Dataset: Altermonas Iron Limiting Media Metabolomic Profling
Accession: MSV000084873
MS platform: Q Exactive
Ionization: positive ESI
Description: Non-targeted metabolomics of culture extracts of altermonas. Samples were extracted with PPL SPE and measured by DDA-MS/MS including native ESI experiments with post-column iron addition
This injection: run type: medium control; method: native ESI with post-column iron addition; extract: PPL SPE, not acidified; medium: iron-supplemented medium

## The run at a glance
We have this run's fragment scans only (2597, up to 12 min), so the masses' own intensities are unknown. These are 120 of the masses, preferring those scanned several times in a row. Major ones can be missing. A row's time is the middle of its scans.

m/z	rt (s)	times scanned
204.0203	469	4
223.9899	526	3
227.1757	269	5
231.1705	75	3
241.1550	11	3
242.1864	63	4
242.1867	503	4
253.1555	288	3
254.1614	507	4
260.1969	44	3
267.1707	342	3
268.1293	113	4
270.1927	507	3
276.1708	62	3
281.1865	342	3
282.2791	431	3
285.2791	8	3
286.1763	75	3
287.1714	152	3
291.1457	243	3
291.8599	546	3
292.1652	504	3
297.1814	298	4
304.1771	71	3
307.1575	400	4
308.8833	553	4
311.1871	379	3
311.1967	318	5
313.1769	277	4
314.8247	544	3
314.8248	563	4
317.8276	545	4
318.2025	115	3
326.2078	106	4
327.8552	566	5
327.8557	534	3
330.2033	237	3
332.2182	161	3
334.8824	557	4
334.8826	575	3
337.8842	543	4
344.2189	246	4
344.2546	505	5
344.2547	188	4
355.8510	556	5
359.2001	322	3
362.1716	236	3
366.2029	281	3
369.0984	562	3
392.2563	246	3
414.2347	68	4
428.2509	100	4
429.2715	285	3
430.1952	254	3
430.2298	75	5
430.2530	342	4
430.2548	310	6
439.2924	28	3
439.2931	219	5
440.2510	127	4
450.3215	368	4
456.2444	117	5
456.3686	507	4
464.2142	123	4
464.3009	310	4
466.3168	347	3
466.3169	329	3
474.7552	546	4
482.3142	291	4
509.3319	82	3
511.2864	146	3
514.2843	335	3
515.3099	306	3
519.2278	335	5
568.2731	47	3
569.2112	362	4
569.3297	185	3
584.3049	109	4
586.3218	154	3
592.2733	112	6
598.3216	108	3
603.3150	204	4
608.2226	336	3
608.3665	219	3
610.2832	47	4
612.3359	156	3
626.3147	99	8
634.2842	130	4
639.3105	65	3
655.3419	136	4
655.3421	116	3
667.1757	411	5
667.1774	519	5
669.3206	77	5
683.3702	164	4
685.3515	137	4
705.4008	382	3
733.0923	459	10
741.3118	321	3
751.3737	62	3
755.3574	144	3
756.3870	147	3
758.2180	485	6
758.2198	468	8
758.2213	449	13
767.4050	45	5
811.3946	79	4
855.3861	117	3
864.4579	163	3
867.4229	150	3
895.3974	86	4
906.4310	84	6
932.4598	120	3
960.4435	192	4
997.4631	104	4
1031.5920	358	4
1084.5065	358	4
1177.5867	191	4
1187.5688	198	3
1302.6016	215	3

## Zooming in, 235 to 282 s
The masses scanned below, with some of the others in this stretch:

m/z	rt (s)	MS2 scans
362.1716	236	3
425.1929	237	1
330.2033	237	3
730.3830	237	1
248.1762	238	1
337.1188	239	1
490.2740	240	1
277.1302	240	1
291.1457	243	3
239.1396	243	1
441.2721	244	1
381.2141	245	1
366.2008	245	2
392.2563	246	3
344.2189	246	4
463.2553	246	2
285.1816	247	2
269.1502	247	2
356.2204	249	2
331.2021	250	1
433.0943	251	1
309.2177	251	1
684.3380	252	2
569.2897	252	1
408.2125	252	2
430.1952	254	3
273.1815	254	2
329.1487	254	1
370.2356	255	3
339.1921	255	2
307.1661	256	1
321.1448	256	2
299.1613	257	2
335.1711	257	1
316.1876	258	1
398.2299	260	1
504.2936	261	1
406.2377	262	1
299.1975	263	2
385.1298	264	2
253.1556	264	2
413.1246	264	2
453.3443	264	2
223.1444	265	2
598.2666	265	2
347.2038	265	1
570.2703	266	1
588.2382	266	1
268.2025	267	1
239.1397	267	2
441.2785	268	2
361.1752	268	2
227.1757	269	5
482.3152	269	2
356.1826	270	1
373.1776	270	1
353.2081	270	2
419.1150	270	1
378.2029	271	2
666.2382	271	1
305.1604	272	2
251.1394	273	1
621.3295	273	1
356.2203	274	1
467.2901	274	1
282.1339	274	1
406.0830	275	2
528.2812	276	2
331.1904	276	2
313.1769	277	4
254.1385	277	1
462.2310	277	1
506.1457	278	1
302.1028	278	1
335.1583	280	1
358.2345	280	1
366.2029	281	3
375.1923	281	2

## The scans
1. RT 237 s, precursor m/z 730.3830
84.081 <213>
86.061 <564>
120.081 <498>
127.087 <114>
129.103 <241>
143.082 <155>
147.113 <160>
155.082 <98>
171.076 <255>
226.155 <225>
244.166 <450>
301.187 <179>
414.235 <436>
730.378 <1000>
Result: Small ions: 171.076 C7H11N2O3+, 155.082 C7H11N2O2+, 147.113 C6H15N2O2+, 143.082 C6H11N2O2+, 129.103 C6H13N2O+, 127.087 C6H11N2O+, 120.081 C8H10N+, 86.061 C4H8NO+, 84.081 C5H10N+. Possible markers: 120.081 (phenylalanine immonium), 84.081 (lysine or pipecolate immonium).

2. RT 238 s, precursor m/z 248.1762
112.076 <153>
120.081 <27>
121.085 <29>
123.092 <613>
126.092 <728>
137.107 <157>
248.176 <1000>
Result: The ion is C14H22N3O+. Confidence 0.97.
Peaks:
  248.176 = C14H22N3O+ (precursor)
  137.107 = C8H13N2+
  126.092 = C7H12NO+
  123.092 = C7H11N2+
  112.076 = C6H10NO+

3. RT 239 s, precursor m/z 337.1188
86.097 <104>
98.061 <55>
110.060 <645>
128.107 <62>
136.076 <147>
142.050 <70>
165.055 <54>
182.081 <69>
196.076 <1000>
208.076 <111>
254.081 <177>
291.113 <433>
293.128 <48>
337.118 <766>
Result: Ion C19H17N2O4+, likely [M+H]+ of C19H16N2O4; structure open. Confidence 0.75.
Peaks:
  337.118 = C19H17N2O4+ (precursor)
  293.128 = C18H17N2O2+
  291.113 = C18H15N2O2+
  254.081 = C15H12NO3+
  208.076 = C14H10NO+
  196.076 = C13H10NO+
  182.081 = C9H12NO3+
  165.055 = C9H9O3+
  142.050 = C6H8NO3+
  136.076 = C8H10NO+
  110.060 = C6H8NO+
  98.061 = C5H8NO+

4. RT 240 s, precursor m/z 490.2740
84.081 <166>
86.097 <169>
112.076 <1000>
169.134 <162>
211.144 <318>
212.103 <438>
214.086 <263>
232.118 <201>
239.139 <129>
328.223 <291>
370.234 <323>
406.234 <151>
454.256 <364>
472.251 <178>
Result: Tentative composition C22H40N3O9+. Confidence 0.78.
Peaks:
  454.256 = C22H36N3O7+
  406.234 = C21H32N3O5+
  370.234 = C18H32N3O5+
  328.223 = C16H30N3O4+
  239.139 = C12H19N2O3+
  232.118 = C10H18NO5+
  214.086 = C13H12NO2+
  212.103 = C9H14N3O3+
  211.144 = C11H19N2O2+
  169.134 = C9H17N2O+
  112.076 = C6H10NO+
  86.097 = C5H12N+
  84.081 = C5H10N+

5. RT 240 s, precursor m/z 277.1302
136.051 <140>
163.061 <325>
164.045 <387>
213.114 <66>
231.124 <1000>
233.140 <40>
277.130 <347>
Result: Ion C13H17N4O3+, likely [M+H]+ of C13H16N4O3; structure open. Confidence 0.95. Likely class: Carboxylic acids and derivatives.
Peaks:
  277.130 = C13H17N4O3+ (precursor)
  231.124 = C12H15N4O+
  213.114 = C12H13N4+
  164.045 = C7H6N3O2+
  163.061 = C7H7N4O+
  136.051 = C6H6N3O+
Candidates for C13H16N4O3 [M+H]+, with the chance of each:
  CCC(C)C(NC(=O)c1nccn2ccnc12)C(=O)O (0.28)
  CC(C)CC(NC(=O)c1nccn2ccnc12)C(=O)O (0.07)
  something else (0.65)

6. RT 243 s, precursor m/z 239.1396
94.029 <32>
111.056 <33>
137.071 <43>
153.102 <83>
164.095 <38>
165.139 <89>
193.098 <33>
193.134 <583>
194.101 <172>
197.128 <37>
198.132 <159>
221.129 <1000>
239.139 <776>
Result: Ion C12H19N2O3+, likely [M+H]+ of C12H18N2O3; structure open. Confidence 0.86.
Peaks:
  239.139 = C12H19N2O3+ (precursor)
  221.129 = C12H17N2O2+
  193.134 = C11H17N2O+
  165.139 = C10H17N2+
  153.102 = C8H13N2O+
  137.071 = C7H9N2O+

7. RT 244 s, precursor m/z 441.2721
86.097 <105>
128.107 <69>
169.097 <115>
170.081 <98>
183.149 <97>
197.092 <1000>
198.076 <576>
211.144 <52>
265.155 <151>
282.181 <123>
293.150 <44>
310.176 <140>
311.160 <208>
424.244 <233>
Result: Ion C21H37N4O6+, likely [M+H]+ of C21H36N4O6; structure open. Confidence 0.94. Likely class: Carboxylic acids and derivatives.
Peaks:
  424.244 = C21H34N3O6+
  311.160 = C15H23N2O5+
  310.176 = C15H24N3O4+
  293.150 = C15H21N2O4+
  282.181 = C14H24N3O3+
  265.155 = C14H21N2O3+
  211.144 = C11H19N2O2+
  198.076 = C9H12NO4+
  197.092 = C9H13N2O3+
  183.149 = C10H19N2O+
  170.081 = C8H12NO3+
  169.097 = C8H13N2O2+
  128.107 = C7H14NO+
  86.097 = C5H12N+

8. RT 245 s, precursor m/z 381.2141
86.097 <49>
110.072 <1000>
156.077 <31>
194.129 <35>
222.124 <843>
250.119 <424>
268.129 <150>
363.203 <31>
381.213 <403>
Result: Ion C18H29N4O5+, likely [M+H]+ of C18H28N4O5; structure open. Confidence 0.99. Likely class: Carboxylic acids and derivatives.
Peaks:
  381.213 = C18H29N4O5+ (precursor)
  268.129 = C12H18N3O4+
  250.119 = C12H16N3O3+
  222.124 = C11H16N3O2+
  110.072 = C5H8N3+
  86.097 = C5H12N+

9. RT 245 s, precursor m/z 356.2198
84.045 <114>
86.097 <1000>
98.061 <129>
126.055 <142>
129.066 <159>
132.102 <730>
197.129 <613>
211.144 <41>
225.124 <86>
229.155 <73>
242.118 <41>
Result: The ion is C17H30N3O5+. Confidence 1.00.
Peaks:
  242.118 = C15H16NO2+
  229.155 = C11H21N2O3+
  225.124 = C11H17N2O3+
  211.144 = C11H19N2O2+
  197.129 = C10H17N2O2+
  132.102 = C6H14NO2+
  129.066 = C5H9N2O2+
  126.055 = C6H8NO2+
  98.061 = C5H8NO+
  86.097 = C5H12N+
  84.045 = C4H6NO+

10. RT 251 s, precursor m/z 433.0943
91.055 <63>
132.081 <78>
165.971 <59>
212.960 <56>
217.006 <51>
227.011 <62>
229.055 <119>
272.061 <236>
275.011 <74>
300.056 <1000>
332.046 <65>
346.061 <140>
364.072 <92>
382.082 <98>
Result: Small ions: 132.081 C9H10N+, 91.055 C7H7+.

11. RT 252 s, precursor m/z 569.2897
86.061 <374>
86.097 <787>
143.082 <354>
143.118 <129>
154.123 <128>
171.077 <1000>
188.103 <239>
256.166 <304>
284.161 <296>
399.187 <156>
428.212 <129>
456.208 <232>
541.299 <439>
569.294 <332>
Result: Small ions: 171.077 C7H11N2O3+, 154.123 C9H16NO+, 143.118 C7H15N2O+, 143.082 C6H11N2O2+, 86.097 C5H12N+, 86.061 C4H8NO+. Possible markers: 86.097 (leucine or isoleucine immonium).

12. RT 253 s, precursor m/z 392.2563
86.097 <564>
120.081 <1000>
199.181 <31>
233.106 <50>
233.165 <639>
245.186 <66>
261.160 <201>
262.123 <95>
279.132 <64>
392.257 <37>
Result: Tentatively Phe-Leu-Ile, CCC(C)C(NC(=O)C(CC(C)C)NC(=O)C(N)Cc1ccccc1)C(=O)O or a related isomer (C21H33N3O4, [M+H]+). Confidence 0.52. Likely class: Polypeptides.
Peaks:
  392.257 = C21H34N3O4+ (precursor)
  261.160 = C15H21N2O2+
  245.186 = C12H25N2O3+
  233.165 = C14H21N2O+
  120.081 = C8H10N+
  86.097 = C5H12N+

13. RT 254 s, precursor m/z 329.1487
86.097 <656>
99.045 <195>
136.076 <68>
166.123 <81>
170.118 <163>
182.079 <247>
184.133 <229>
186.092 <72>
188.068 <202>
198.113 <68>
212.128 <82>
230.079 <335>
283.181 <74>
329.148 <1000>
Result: Small ions: 170.118 C9H16NO2+, 166.123 C10H16NO+, 136.076 C8H10NO+, 99.045 C5H7O2+, 86.097 C5H12N+. Possible markers: 86.097 (leucine or isoleucine immonium).

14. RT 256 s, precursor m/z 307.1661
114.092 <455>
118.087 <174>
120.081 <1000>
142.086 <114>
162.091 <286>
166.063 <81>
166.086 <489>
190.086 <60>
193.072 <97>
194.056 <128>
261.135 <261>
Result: [M+H]+ of C16H22N2O4; probably acetyl-phenylalanylvaline, CC(=O)NC(Cc1ccccc1)C(=O)NC(C(=O)O)C(C)C or a near isomer. Confidence 0.71. Likely class: Carboxylic acids and derivatives.
Peaks:
  190.086 = C11H12NO2+
  166.086 = C9H12NO2+
  162.091 = C10H12NO+
  142.086 = C7H12NO2+
  120.081 = C8H10N+
  118.087 = C5H12NO2+
  114.092 = C6H12NO+
Candidates for C16H22N2O4 [M+H]+, with the chance of each:
  acetyl-phenylalanylvaline, CC(=O)NC(Cc1ccccc1)C(=O)NC(C(=O)O)C(C)C (0.20)
  something else (0.80)

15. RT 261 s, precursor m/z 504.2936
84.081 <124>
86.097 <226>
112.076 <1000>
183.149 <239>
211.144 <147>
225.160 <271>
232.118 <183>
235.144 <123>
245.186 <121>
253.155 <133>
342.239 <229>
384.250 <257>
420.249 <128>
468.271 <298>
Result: Mass differences fit 2 H2O to 468.271. Small ions: 112.076 C6H10NO+, 86.097 C5H12N+, 84.081 C5H10N+. Possible markers: 86.097 (leucine or isoleucine immonium). Candidate ion formulas, none certain: C23H42N3O9+, score 0.11.

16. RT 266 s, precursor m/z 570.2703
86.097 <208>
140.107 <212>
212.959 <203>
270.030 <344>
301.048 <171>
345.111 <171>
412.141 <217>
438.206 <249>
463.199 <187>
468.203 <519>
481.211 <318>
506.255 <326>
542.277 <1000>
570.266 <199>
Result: Mass differences fit CO to 542.277, CH2O2 + H2O to 506.255. Small ions: 140.107 C8H14NO+, 86.097 C5H12N+. Possible markers: 86.097 (leucine or isoleucine immonium).

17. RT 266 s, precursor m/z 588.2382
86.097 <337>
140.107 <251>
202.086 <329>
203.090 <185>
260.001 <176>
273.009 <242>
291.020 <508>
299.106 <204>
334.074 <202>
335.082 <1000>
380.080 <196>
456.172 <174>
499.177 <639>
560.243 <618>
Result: Mass differences fit CO to 560.243. Small ions: 140.107 C8H14NO+, 86.097 C5H12N+. Possible markers: 86.097 (leucine or isoleucine immonium). Candidate ion formulas, none certain: C29H38N3O8S+, score 0.27.

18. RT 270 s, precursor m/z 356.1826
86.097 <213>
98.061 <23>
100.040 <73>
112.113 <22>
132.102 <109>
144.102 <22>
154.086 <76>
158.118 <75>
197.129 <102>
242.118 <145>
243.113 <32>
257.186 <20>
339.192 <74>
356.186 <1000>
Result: Small ions: 158.118 C8H16NO2+, 154.086 C8H12NO2+, 144.102 C7H14NO2+, 132.102 C6H14NO2+, 112.113 C7H14N+, 100.040 C4H6NO2+, 98.061 C5H8NO+, 86.097 C5H12N+. Possible markers: 86.097 (leucine or isoleucine immonium). Candidate ion formulas, none certain: C16H26N3O6+, score 0.13.

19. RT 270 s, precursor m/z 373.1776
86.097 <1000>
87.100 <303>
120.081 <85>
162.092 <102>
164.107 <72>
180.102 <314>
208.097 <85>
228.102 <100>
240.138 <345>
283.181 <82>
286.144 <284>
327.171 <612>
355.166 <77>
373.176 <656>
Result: Ion C20H25N2O5+, likely [M+H]+ of C20H24N2O5; structure open. Confidence 0.78. Likely class: Carboxylic acids and derivatives.
Peaks:
  373.176 = C20H25N2O5+ (precursor)
  355.166 = C20H23N2O4+
  327.171 = C19H23N2O3+
  286.144 = C17H20NO3+
  283.181 = C18H23N2O+
  240.138 = C16H18NO+
  228.102 = C14H14NO2+
  208.097 = C11H14NO3+
  180.102 = C10H14NO2+
  164.107 = C10H14NO+
  162.092 = C10H12NO+
  120.081 = C8H10N+
  86.097 = C5H12N+

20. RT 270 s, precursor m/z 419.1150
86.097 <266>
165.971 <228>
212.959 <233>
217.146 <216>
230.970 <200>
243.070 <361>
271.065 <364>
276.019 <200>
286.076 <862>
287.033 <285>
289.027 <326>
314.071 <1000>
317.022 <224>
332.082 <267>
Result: Small ions: 86.097 C5H12N+. Possible markers: 86.097 (leucine or isoleucine immonium).

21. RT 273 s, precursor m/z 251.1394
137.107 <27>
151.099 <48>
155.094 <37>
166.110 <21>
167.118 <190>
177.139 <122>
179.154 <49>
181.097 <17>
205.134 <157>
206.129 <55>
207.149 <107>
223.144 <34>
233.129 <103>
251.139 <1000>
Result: Ion C13H19N2O3+, likely [M+H]+ of C13H18N2O3; structure open. Confidence 0.82.
Peaks:
  251.139 = C13H19N2O3+ (precursor)
  233.129 = C13H17N2O2+
  223.144 = C12H19N2O2+
  207.149 = C12H19N2O+
  205.134 = C12H17N2O+
  181.097 = C9H13N2O2+
  179.154 = C11H19N2+
  177.139 = C11H17N2+
  167.118 = C9H15N2O+
  166.110 = C9H14N2O+•
  151.099 = C9H13NO+•
  137.107 = C8H13N2+

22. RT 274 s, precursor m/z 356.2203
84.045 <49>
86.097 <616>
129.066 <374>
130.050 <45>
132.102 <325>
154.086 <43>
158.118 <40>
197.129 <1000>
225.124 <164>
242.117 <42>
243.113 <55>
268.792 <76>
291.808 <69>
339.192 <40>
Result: The ion is C17H30N3O5+. Confidence 1.00.
Peaks:
  339.192 = C17H27N2O5+
  243.113 = C14H15N2O2+
  242.117 = C15H16NO2+
  225.124 = C11H17N2O3+
  197.129 = C10H17N2O2+
  158.118 = C8H16NO2+
  154.086 = C8H12NO2+
  132.102 = C6H14NO2+
  130.050 = C5H8NO3+
  129.066 = C5H9N2O2+
  86.097 = C5H12N+
  84.045 = C4H6NO+

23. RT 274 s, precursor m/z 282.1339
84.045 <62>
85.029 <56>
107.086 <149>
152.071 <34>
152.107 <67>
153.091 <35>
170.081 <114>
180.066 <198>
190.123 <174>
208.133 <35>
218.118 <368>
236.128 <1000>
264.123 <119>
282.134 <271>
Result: Ion C14H20NO5+, likely [M+H]+ of C14H19NO5; structure open. Confidence 0.76. Likely class: Carboxylic acids and derivatives.
Peaks:
  282.134 = C14H20NO5+ (precursor)
  264.123 = C14H18NO4+
  236.128 = C13H18NO3+
  218.118 = C13H16NO2+
  190.123 = C12H16NO+
  180.066 = C9H10NO3+
  170.081 = C8H12NO3+
  152.107 = C9H14NO+
  107.086 = C8H11+
  85.029 = C4H5O2+
  84.045 = C4H6NO+

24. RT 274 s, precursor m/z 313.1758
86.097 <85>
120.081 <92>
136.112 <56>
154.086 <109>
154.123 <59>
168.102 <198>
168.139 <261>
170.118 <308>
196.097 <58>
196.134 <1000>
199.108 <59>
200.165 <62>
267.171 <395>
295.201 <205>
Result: The ion is C15H25N2O5+. Confidence 0.98. Likely class: Carboxylic acids and derivatives.
Peaks:
  267.171 = C14H23N2O3+
  200.165 = C11H22NO2+
  199.108 = C9H15N2O3+
  196.134 = C11H18NO2+
  196.097 = C10H14NO3+
  170.118 = C9H16NO2+
  168.139 = C10H18NO+
  168.102 = C9H14NO2+
  154.123 = C9H16NO+
  154.086 = C8H12NO2+
  136.112 = C9H14N+
  120.081 = C8H10N+
  86.097 = C5H12N+

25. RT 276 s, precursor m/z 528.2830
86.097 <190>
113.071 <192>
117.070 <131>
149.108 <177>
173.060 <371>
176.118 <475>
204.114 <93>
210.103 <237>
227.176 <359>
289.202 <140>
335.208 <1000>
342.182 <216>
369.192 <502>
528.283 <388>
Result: Ion C27H38N5O6+, likely [M+H]+ of C27H37N5O6; structure open. Confidence 0.81.
Peaks:
  528.283 = C27H38N5O6+ (precursor)
  369.192 = C20H25N4O3+
  342.182 = C19H24N3O3+
  335.208 = C17H27N4O3+
  227.176 = C12H23N2O2+
  210.103 = C13H12N3+
  204.114 = C11H14N3O+
  176.118 = C10H14N3+
  173.060 = C11H9O2+
  149.108 = C9H13N2+
  117.070 = C9H9+
  113.071 = C5H9N2O+
  86.097 = C5H12N+

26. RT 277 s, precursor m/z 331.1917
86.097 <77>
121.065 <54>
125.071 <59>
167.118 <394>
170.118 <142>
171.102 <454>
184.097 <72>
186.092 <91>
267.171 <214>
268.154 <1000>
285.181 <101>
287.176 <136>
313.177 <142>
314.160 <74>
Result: Small ions: 171.102 C9H15O3+, 170.118 C9H16NO2+, 167.118 C9H15N2O+, 125.071 C6H9N2O+, 121.065 C8H9O+, 86.097 C5H12N+.

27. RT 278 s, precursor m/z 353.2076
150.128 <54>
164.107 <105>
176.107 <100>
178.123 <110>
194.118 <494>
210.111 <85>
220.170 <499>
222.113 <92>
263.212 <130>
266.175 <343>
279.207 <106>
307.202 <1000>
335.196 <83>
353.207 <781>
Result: Ion C18H29N2O5+, likely [M+H]+ of C18H28N2O5; structure open. Confidence 0.93. Likely class: Carboxylic acids and derivatives.
Peaks:
  353.207 = C18H29N2O5+ (precursor)
  335.196 = C18H27N2O4+
  307.202 = C17H27N2O3+
  279.207 = C16H27N2O2+
  266.175 = C15H24NO3+
  263.212 = C16H27N2O+
  222.113 = C12H16NO3+
  220.170 = C14H22NO+
  194.118 = C11H16NO2+
  178.123 = C11H16NO+
  176.107 = C11H14NO+
  164.107 = C10H14NO+
  150.128 = C10H16N+

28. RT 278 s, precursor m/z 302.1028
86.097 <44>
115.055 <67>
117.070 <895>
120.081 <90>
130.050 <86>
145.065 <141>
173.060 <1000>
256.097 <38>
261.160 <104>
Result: The ion is C16H16NO5+. Confidence 0.94.
Peaks:
  173.060 = C11H9O2+
  145.065 = C10H9O+
  130.050 = C5H8NO3+
  120.081 = C8H10N+
  117.070 = C9H9+
  115.055 = C9H7+

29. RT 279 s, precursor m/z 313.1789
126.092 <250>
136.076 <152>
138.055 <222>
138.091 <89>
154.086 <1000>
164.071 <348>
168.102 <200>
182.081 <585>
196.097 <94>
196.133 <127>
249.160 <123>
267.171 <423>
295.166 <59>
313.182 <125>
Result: Small ions: 138.091 C8H12NO+, 136.076 C8H10NO+, 126.092 C7H12NO+. Possible markers: 136.076 (tyrosine immonium).

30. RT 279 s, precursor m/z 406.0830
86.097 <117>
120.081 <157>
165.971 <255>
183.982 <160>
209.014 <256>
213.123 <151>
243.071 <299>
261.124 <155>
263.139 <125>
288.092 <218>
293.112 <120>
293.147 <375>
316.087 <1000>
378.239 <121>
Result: Small ions: 120.081 C8H10N+, 86.097 C5H12N+. Possible markers: 120.081 (phenylalanine immonium).

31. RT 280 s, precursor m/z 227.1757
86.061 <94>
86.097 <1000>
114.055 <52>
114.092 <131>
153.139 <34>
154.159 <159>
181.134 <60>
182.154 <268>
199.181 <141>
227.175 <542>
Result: Tentatively Cyclo(L-leucyl-leucyl), CC(C)CC1NC(=O)C(CC(C)C)NC1=O or a related isomer (C12H22N2O2, [M+H]+). Confidence 0.52. Likely class: Carboxylic acids and derivatives.
Peaks:
  227.175 = C12H23N2O2+ (precursor)
  199.181 = C11H23N2O+
  182.154 = C11H20NO+
  181.134 = C10H17N2O+
  154.159 = C10H20N+
  114.092 = C6H12NO+
  114.055 = C5H8NO2+
  86.097 = C5H12N+
  86.061 = C4H8NO+
Candidates for C12H22N2O2 [M+H]+, with the chance of each:
  Cyclo(L-leucyl-leucyl), CC(C)CC1NC(=O)C(CC(C)C)NC1=O (0.49)
  Cyclo-(Leu-Ile), CCC(C)C1N=C(O)C(CC(C)C)N=C1O (0.04)
  something else (0.47)

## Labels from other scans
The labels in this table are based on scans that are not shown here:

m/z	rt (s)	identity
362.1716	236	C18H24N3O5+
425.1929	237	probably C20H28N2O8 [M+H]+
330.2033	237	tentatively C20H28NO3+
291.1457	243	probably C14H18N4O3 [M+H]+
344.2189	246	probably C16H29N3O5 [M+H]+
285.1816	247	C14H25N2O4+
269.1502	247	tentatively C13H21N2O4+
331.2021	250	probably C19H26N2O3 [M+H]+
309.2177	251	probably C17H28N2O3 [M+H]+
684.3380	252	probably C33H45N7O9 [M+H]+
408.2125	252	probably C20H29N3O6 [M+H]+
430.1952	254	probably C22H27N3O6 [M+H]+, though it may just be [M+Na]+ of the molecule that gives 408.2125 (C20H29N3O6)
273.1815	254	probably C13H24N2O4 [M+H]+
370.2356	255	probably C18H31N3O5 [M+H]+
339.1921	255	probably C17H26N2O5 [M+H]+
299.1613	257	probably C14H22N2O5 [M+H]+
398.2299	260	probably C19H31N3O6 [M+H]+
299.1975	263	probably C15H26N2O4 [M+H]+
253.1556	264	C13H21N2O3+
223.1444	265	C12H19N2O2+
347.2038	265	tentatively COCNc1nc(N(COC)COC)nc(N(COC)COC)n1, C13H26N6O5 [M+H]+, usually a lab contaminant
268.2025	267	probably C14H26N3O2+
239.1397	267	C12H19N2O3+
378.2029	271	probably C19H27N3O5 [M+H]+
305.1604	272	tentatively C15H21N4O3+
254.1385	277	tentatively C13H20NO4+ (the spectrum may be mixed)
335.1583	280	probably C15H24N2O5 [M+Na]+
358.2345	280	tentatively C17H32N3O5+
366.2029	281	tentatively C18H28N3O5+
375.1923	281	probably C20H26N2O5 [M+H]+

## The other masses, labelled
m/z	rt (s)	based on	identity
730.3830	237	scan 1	not assigned
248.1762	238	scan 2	C14H22N3O+
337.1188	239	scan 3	probably C19H16N2O4 [M+H]+
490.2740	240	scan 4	tentatively C22H40N3O9+
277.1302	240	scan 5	probably C13H16N4O3 [M+H]+
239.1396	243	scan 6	probably C12H18N2O3 [M+H]+
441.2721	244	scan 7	probably C21H36N4O6 [M+H]+
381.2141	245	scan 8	probably C18H28N4O5 [M+H]+
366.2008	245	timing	probably [M+Na]+ of the molecule that gives 344.2189 (C16H29N3O5)
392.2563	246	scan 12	tentatively Phe-Leu-Ile or an isomer, C21H33N3O4 [M+H]+
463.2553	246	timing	probably [M+Na]+ of the molecule that gives 441.2721 (C21H36N4O6)
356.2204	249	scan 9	C17H30N3O5+
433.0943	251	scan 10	not assigned
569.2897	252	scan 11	not assigned
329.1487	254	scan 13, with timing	probably [M+Na]+ of the molecule that gives 307.1661 (likely acetyl-phenylalanylvaline or an isomer)
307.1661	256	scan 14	likely acetyl-phenylalanylvaline or an isomer, C16H22N2O4 [M+H]+
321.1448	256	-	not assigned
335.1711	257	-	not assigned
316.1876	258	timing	probably [M+NH4]+ of the molecule that gives 299.1613 (C14H22N2O5)
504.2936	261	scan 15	not assigned
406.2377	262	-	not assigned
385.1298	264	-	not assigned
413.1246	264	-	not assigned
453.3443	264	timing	probably [2M+H]+ of the molecule that gives 227.1757 (tentatively Cyclo(L-leucyl-leucyl) or an isomer)
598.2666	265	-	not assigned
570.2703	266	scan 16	not assigned
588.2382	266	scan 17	not assigned
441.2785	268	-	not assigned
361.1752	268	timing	probably [M+H-NH3]+ of the molecule that gives 378.2029 (C19H27N3O5)
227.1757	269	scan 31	tentatively Cyclo(L-leucyl-leucyl) or an isomer, C12H22N2O2 [M+H]+
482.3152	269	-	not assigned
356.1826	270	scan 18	not assigned
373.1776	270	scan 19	probably C20H24N2O5 [M+H]+
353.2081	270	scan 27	probably C18H28N2O5 [M+H]+
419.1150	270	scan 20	not assigned
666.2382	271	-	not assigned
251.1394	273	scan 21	probably C13H18N2O3 [M+H]+
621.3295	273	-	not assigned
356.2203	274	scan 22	C17H30N3O5+
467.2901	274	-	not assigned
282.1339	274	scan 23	probably C14H19NO5 [M+H]+
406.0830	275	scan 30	not assigned
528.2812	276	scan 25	probably C27H37N5O6 [M+H]+
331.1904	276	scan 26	not assigned
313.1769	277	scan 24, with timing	probably [M+H]+ of the molecule that gives 335.1583 (C15H24N2O5)
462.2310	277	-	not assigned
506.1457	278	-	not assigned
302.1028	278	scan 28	C16H16NO5+

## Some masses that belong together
- At 244 s, 2 masses probably come from one molecule, C21H36N4O6: 441.2721 [M+H]+ and 463.2553 [M+Na]+.
- At 246 s, 2 masses probably come from one molecule, C16H29N3O5: 344.2189 [M+H]+ and 366.2008 [M+Na]+.
- At 256 s, 2 masses probably come from one molecule, likely acetyl-phenylalanylvaline or an isomer (C16H22N2O4): 307.1661 [M+H]+ and 329.1487 [M+Na]+.
- At 257 s, 2 masses probably come from one molecule, C14H22N2O5: 299.1613 [M+H]+ and 316.1876 [M+NH4]+.
- At 269 s, 2 masses probably come from one molecule, tentatively Cyclo(L-leucyl-leucyl) or an isomer (C12H22N2O2): 227.1757 [M+H]+ and 453.3443 [2M+H]+.
- At 271 s, 2 masses probably come from one molecule, C19H27N3O5: 378.2029 [M+H]+ and 361.1752 [M+H-NH3]+.
- At 280 s, 2 masses probably come from one molecule, C15H24N2O5: 335.1583 [M+Na]+ and 313.1769 [M+H]+.